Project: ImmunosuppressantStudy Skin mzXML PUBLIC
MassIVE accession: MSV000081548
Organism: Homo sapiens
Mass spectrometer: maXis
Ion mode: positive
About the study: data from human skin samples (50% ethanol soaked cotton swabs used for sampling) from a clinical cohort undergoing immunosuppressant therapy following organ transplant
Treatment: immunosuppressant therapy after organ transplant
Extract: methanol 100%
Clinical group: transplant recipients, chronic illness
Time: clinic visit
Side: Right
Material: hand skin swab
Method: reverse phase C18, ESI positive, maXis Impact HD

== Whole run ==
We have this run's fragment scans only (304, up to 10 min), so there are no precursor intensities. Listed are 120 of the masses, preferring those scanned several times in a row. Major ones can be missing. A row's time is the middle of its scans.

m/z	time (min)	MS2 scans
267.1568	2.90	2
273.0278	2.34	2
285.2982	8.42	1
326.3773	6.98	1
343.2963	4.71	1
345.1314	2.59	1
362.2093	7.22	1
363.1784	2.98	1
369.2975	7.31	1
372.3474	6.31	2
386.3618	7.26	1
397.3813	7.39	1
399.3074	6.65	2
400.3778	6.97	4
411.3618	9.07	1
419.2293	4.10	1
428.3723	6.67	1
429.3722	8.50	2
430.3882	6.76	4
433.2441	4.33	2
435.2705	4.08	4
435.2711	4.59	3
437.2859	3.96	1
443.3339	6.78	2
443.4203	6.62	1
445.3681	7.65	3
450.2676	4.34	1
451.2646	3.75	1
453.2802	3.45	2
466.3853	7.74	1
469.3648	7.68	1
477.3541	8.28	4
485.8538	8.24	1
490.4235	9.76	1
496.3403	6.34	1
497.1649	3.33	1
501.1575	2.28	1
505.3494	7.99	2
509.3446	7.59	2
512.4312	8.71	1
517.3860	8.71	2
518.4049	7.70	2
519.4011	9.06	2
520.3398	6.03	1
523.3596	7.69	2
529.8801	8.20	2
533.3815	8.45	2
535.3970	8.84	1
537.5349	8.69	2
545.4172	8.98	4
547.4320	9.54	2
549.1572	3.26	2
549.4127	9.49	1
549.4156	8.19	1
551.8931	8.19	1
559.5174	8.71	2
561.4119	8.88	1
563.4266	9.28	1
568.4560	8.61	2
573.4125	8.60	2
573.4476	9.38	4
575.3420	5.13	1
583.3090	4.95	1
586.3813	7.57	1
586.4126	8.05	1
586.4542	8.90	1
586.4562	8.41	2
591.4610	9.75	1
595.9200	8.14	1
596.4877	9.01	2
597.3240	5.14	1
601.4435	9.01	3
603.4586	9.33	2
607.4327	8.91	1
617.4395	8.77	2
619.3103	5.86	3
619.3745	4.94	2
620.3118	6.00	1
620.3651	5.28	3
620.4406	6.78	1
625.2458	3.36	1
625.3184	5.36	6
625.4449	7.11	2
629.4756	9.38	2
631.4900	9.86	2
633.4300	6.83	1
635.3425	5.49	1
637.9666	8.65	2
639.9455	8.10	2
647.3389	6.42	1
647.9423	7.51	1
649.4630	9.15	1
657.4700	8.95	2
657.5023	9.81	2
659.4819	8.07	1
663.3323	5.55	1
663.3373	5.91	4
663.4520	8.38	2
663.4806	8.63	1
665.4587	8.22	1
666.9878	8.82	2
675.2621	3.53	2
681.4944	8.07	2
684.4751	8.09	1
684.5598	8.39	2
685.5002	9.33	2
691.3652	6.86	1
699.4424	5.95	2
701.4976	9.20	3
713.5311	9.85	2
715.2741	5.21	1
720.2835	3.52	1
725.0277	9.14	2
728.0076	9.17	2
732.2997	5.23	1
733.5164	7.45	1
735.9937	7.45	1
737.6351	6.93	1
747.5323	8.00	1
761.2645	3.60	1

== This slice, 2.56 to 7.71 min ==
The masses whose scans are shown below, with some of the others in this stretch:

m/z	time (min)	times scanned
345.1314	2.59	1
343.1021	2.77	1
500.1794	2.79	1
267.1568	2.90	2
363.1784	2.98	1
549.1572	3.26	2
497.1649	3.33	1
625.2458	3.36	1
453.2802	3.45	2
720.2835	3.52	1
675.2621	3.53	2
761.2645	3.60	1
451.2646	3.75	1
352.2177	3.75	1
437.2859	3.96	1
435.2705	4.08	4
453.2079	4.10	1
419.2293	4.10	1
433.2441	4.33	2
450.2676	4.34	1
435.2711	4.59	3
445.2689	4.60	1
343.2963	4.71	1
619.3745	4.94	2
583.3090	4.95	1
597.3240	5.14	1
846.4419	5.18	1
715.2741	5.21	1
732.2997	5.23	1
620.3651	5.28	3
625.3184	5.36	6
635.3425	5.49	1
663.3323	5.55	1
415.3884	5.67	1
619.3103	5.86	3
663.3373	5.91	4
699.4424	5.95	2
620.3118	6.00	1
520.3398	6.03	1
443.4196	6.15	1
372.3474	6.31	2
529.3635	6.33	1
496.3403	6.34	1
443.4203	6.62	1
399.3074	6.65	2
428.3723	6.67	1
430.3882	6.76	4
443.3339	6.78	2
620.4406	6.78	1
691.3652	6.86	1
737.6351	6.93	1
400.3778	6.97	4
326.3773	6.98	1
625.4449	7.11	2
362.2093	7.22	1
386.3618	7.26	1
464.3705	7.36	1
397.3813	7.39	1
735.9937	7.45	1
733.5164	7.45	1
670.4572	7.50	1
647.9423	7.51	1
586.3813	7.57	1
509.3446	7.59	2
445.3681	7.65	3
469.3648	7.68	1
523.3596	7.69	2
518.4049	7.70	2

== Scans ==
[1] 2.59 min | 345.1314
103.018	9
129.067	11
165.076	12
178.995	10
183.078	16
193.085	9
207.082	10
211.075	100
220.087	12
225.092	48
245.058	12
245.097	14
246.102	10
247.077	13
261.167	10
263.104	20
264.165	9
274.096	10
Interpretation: Ion C19H21O6+, likely [M+H]+ of C19H20O6; structure open. A better scan would help confirm this.
Possible structures for C19H20O6 [M+H]+ (probability):
  11% carpinontriol B, O=C1CCc2ccc(O)c(c2)-c2cc(ccc2O)CC(O)C(O)C1O
  9% Carpinontriol A, O=C1CC(O)C(O)Cc2ccc(O)c(c2)-c2cc(ccc2O)CC1O
  4% O=C1CC(O)Cc2ccc(O)c(c2)-c2cc(ccc2O)CC(O)C1O
  76% other
Peak formulas, by exact mass:
  245.097 = C18H13O+
  225.092 = C15H13O2+
  220.087 = C16H12O+•
  211.075 = C14H11O2+
  207.082 = C15H11O+
  193.085 = C11H13O3+
  165.076 = C6H13O5+

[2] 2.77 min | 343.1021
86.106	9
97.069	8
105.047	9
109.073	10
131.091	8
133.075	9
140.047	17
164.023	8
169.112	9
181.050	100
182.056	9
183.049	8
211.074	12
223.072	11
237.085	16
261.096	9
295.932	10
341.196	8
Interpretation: Ion C15H19O9+, likely [M+H]+ of C15H18O9; structure open.
Peak formulas, by exact mass:
  261.096 = C11H17O7+ loss of C4H2O2
  211.074 = C14H11O2+
  183.049 = C5H11O7+
  181.050 = C9H9O4+
  140.047 = C7H8O3+•

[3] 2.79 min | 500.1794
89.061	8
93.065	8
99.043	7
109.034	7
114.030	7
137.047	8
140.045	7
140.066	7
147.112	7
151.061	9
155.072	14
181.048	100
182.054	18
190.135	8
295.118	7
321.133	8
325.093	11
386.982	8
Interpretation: Fragments with one fitting formula: 147.112 C6H15N2O2+, 140.045 C5H6N3O2+.

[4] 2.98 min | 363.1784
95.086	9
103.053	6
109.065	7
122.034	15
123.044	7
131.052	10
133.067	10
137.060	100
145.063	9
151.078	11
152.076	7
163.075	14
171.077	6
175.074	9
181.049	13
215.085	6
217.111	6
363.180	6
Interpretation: Likely Secoisolariciresinol, COc1cc(CC(CO)C(CO)Cc2ccc(O)c(OC)c2)ccc1O or a close isomer (C20H26O6, [M+H]+).
Possible structures for C20H26O6 [M+H]+ (probability):
  29% Secoisolariciresinol, COc1cc(CC(CO)C(CO)Cc2ccc(O)c(OC)c2)ccc1O
  6% COc1cc(CC(CO)C(CO)Cc2ccc(O)c(CO)c2)ccc1O
  3% Ligraminol E, COc1cc(CC(CO)Oc2ccc(CCCO)cc2OC)ccc1O
  62% other
Peak formulas, by exact mass:
  363.180 = C20H27O6+ precursor
  215.085 = C17H11+
  181.049 = C9H9O4+
  163.075 = C10H11O2+
  137.060 = C8H9O2+
  123.044 = C7H7O2+
  109.065 = C7H9O+
  103.053 = C8H7+
  95.086 = C7H11+

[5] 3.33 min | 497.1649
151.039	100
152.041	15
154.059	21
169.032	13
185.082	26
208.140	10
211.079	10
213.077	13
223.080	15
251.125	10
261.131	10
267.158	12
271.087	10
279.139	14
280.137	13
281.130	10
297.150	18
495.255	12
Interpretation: Tentative composition C23H29O12+.
Possible structures for C23H28O12 [M+H]+ (probability):
  14% COc1cc(C(=O)OCC2OC(Oc3cc(OC)c(OC)c(OC)c3)C(O)C(O)C2O)ccc1O
  86% other
Peak formulas, by exact mass:
  297.150 = C19H21O3+
  279.139 = C19H19O2+
  267.158 = C15H23O4+
  223.080 = C8H15O7+
  213.077 = C10H13O5+
  185.082 = C9H13O4+
  151.039 = C8H7O3+

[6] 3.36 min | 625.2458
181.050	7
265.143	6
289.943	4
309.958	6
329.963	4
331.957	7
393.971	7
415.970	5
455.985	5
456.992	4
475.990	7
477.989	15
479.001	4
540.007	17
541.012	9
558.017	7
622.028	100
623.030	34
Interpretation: Tentative composition C30H41O14+. A better scan would help confirm this. Much of the strong signal is not assigned to this ion.

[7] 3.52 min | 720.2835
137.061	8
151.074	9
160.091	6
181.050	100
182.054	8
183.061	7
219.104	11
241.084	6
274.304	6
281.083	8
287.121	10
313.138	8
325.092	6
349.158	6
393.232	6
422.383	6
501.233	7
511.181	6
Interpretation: Ion C35H46NO15+, likely [M+NH4]+ of C35H42O15; structure open. A better scan would help confirm this.
Possible structures for C35H42O15 [M+NH4]+ (probability):
  11% COc1cc(CC2COC(c3ccc(OC4OC(COC(=O)c5cc(OC)c(O)c(OC)c5)C(O)C(O)C4O)c(OC)c3)C2CO)ccc1O
  6% COc1cc(C2c3cc(O)c(OC)cc3CC(CO)C2COC2OC(COC(=O)c3cc(OC)c(O)c(OC)c3)C(O)C(O)C2O)ccc1O
  83% other
Peak formulas, by exact mass:
  511.181 = C24H31O12+
  501.233 = C24H37O11+
  349.158 = C26H21O+
  325.092 = C15H17O8+
  219.104 = C16H13N+•
  181.050 = C9H9O4+

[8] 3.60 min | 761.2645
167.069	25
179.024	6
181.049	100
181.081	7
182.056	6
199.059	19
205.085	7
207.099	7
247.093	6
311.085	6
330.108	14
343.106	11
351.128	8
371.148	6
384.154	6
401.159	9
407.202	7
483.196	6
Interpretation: Ion C37H45O17+, likely [M+H]+ of C37H44O17; structure open. A better scan would help confirm this.
Possible structures for C37H44O17 [M+H]+ (probability):
  18% COc1cc(C(=O)OCC2OC(Oc3c(OC)cc(C4OCC5C(c6cc(OC)c(O)c(OC)c6)OCC45)cc3OC)C(O)C(O)C2O)cc(OC)c1O (in silico)
  82% other
Peak formulas, by exact mass:
  407.202 = C29H27O2+
  401.159 = C22H25O7+
  371.148 = C21H23O6+
  351.128 = C14H23O10+
  181.049 = C9H9O4+
  167.069 = C9H11O3+

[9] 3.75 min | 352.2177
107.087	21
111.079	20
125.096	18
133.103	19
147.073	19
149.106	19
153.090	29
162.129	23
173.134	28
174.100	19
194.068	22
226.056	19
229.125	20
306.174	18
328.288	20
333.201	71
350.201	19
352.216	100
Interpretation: Fragments with one fitting formula: 162.129 C11H16N+, 107.087 C8H11+.

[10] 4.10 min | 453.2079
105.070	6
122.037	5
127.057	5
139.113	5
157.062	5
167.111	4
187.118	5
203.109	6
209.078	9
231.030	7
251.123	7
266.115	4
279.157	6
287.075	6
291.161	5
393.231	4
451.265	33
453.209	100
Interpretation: Fragments with one fitting formula: 139.113 C9H15O+, 105.070 C8H9+.

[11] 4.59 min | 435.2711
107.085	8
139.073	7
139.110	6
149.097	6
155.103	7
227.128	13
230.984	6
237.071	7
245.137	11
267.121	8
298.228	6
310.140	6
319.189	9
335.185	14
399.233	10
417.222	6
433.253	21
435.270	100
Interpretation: Fragments with one fitting formula: 149.097 C10H13O+.

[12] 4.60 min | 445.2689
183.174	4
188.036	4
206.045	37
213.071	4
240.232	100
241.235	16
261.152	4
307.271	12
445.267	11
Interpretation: Likely CCCCCCCCCCCC(=O)NCCC[N+](C)(C)CC(O)CS(=O)(=O)[O-] or a close isomer (C20H42N2O5S, [M+Na]+). Class: Fatty Acyls.
Peak formulas, by exact mass:
  445.267 = C20H42N2NaO5S+ precursor
  307.271 = C17H36N2NaO+
  240.232 = C15H30NO+
  188.036 = C5H11NNaO3S+
  183.174 = C12H23O+

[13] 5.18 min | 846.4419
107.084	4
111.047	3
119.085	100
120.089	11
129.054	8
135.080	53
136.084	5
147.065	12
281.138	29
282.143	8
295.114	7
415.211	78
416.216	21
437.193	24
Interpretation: Tentative composition C48H64NO12+. Another ion of the same compound would help confirm this.
Peak formulas, by exact mass:
  437.193 = C33H25O+
  415.211 = C24H31O6+
  281.138 = C15H21O5+
  147.065 = C6H11O4+
  135.080 = C9H11O+
  129.054 = C6H9O3+
  119.085 = C9H11+

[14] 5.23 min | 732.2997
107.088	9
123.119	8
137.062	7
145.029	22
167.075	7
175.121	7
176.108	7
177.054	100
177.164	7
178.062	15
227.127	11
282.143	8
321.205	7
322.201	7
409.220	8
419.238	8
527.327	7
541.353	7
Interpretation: Tentative composition C40H46NO12+.
Possible structures for C40H42O12 [M+NH4]+ (probability):
  14% COc1cc(C=CC(=O)OCC(Cc2ccc(O)c(OC)c2)C(COC(=O)C=Cc2ccc(O)c(OC)c2)Cc2ccc(O)c(OC)c2)ccc1O
  86% other
Peak formulas, by exact mass:
  419.238 = C31H31O+
  409.220 = C22H33O7+
  322.201 = C18H28NO4+
  321.205 = C19H29O4+
  227.127 = C12H19O4+
  178.062 = C10H10O3+•
  177.164 = C13H21+
  177.054 = C10H9O3+
  176.108 = C11H14NO+
  145.029 = C9H5O2+

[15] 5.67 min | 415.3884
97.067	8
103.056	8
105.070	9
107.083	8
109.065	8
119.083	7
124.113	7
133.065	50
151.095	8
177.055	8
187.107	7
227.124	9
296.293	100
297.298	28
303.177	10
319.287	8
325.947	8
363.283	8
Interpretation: Tentatively CCCCCCCCCCCCCCCC(=O)NCCC[N+](C)(C)CC(O)CO or a related isomer (C24H51N2O3, [M]+). A better scan would help confirm this.
Peak formulas, by exact mass:
  296.293 = C19H38NO+
  133.065 = C9H9O+
  109.065 = C7H9O+
  105.070 = C8H9+

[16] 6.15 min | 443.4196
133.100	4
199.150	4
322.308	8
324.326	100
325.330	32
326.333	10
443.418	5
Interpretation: Tentative composition C26H55N2O3+. Class: Fatty Acyls.
Possible structures for C26H55N2O3 [M]+ (probability):
  49% CCCCCCCCCCCCCCCCCC(=O)NCCC[N+](C)(C)CC(O)CO
  51% other
Peak formulas, by exact mass:
  443.418 = C26H55N2O3+ precursor
  324.326 = C21H42NO+

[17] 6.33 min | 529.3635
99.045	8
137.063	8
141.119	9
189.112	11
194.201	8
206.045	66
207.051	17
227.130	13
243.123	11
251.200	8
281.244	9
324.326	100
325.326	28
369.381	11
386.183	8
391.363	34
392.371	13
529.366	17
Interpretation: Tentative composition C26H54N2NaO5S+. Another ion of the same compound would help confirm this.

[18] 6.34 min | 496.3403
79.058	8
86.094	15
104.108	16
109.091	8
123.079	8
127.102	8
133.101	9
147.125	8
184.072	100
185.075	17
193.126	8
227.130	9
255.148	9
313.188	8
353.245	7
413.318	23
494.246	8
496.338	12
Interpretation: The ion is C24H51NO7P+.

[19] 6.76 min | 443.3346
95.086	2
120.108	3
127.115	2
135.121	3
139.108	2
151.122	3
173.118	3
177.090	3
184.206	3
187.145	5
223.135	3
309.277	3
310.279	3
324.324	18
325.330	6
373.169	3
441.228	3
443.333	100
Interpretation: Tentative composition C23H48NaO6+. Another ion of the same compound would help confirm this.

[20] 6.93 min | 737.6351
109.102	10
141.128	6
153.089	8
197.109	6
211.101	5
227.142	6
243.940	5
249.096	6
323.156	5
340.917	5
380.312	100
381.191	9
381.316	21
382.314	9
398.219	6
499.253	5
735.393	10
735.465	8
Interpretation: Fragments with one fitting formula: 141.128 C9H17O+, 109.102 C8H13+.

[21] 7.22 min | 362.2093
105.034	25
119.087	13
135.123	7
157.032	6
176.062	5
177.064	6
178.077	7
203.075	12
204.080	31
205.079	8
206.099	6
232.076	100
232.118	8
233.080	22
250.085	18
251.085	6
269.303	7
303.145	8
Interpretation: Tentative composition C24H28NO2+. Another ion of the same compound would help confirm this.
Peak formulas, by exact mass:
  250.085 = C16H12NO2+
  232.076 = C16H10NO+
  204.080 = C15H10N+
  105.034 = C7H5O+

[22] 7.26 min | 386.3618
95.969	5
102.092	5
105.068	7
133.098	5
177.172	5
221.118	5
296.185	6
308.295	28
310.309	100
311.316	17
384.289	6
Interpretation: Tentative composition C23H48NO3+.
Peak formulas, by exact mass:
  310.309 = C20H40NO+ loss of C3H8O2
  308.295 = C20H38NO+
  102.092 = C5H12NO+

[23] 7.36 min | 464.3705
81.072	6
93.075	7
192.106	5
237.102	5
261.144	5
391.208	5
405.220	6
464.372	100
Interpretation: Tentative composition C26H51NNaO4+. Another ion of the same compound would help confirm this.

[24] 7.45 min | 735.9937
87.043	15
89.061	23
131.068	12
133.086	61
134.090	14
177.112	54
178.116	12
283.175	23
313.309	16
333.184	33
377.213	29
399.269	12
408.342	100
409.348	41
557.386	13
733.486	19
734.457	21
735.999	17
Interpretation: Fragments with one fitting formula: 89.061 C4H9O2+. Often a marker: 89.061 (polyethylene glycol unit); isomers are possible.

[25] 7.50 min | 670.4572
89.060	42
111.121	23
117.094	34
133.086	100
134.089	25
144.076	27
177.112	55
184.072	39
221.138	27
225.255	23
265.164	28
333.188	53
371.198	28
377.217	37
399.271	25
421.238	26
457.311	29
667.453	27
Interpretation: Fragments with one fitting formula: 144.076 C5H10N3O2+, 89.060 C4H9O2+. Often a marker: 89.060 (polyethylene glycol unit); isomers are possible.

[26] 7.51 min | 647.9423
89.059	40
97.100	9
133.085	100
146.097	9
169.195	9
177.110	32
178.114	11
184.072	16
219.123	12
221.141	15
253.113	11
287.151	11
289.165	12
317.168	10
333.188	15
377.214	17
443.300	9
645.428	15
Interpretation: Fragments with one fitting formula: 169.195 C12H25+, 146.097 C10H12N+, 97.100 C7H13+, 89.059 C4H9O2+. Often a marker: 89.059 (polyethylene glycol unit); isomers are possible.

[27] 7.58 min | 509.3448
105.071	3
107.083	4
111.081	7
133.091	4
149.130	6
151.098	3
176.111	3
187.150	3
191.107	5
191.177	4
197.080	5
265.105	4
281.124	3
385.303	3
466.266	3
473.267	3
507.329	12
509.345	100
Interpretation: Tentative composition C29H49O7+. A better scan would help confirm this.

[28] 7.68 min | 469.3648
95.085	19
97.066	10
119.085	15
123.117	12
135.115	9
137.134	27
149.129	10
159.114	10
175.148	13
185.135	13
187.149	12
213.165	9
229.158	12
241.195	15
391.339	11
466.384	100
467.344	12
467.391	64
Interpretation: Fragments with one fitting formula: 123.117 C9H15+, 119.085 C9H11+, 97.066 C6H9O+.

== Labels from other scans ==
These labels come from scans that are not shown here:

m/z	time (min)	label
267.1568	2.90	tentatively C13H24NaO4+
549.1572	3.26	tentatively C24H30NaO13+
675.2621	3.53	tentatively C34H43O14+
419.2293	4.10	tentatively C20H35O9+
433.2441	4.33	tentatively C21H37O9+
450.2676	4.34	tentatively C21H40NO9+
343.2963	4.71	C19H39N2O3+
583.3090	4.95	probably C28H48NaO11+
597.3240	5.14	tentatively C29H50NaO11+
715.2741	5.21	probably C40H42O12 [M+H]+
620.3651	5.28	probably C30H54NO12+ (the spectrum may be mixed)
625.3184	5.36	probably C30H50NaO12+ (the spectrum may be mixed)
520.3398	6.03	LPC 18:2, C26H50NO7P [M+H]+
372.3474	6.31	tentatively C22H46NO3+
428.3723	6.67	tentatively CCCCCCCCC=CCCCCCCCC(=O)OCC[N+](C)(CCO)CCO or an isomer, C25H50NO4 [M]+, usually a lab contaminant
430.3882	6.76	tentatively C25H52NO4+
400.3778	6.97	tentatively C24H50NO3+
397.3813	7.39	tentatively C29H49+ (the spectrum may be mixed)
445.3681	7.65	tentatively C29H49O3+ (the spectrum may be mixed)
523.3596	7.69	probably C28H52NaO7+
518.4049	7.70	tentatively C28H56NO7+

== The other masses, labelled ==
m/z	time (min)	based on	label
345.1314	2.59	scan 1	probably C19H20O6 [M+H]+
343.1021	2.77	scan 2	probably C15H18O9 [M+H]+
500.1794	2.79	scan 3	unlabelled
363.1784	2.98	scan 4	likely Secoisolariciresinol or an isomer, C20H26O6 [M+H]+
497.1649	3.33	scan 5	tentatively C23H29O12+
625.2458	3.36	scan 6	tentatively C30H41O14+ (the spectrum may be mixed)
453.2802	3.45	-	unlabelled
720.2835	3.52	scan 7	probably C35H42O15 [M+NH4]+
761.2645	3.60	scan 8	probably C37H44O17 [M+H]+
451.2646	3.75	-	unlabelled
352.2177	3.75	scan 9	unlabelled
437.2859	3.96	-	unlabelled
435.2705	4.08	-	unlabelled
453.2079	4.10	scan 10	unlabelled
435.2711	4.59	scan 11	unlabelled
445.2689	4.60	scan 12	likely CCCCCCCCCCCC(=O)NCCC[N+](C)(C)CC(O)CS(=O)(=O)[O-] or an isomer, C20H42N2O5S [M+Na]+, usually a lab contaminant
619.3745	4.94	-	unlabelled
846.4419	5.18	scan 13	tentatively C48H64NO12+
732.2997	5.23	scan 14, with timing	probably [M+NH4]+ of the molecule that gives 715.2741 (C40H42O12)
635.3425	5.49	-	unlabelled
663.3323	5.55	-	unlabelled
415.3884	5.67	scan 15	tentatively CCCCCCCCCCCCCCCC(=O)NCCC[N+](C)(C)CC(O)CO or an isomer, C24H51N2O3 [M]+, usually a lab contaminant
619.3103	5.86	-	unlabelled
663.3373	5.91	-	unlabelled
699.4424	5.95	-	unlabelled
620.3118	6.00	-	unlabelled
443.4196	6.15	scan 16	tentatively C26H55N2O3+
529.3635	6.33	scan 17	tentatively C26H54N2NaO5S+
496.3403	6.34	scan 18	probably C24H51NO7P+
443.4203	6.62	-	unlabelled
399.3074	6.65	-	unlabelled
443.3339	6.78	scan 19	tentatively C23H48NaO6+
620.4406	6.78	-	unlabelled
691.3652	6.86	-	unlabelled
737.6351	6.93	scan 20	unlabelled
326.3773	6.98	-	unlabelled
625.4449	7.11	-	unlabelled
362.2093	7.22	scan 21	tentatively C24H28NO2+
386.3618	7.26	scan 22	tentatively C23H48NO3+
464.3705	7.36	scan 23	tentatively C26H51NNaO4+
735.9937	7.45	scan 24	unlabelled
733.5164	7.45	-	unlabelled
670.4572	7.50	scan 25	unlabelled
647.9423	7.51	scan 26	unlabelled
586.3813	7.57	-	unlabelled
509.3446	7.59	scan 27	tentatively C29H49O7+
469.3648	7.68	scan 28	unlabelled

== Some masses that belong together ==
- At 5.21 min, 2 masses probably come from one molecule, C40H42O12: 715.2741 [M+H]+ and 732.2997 [M+NH4]+.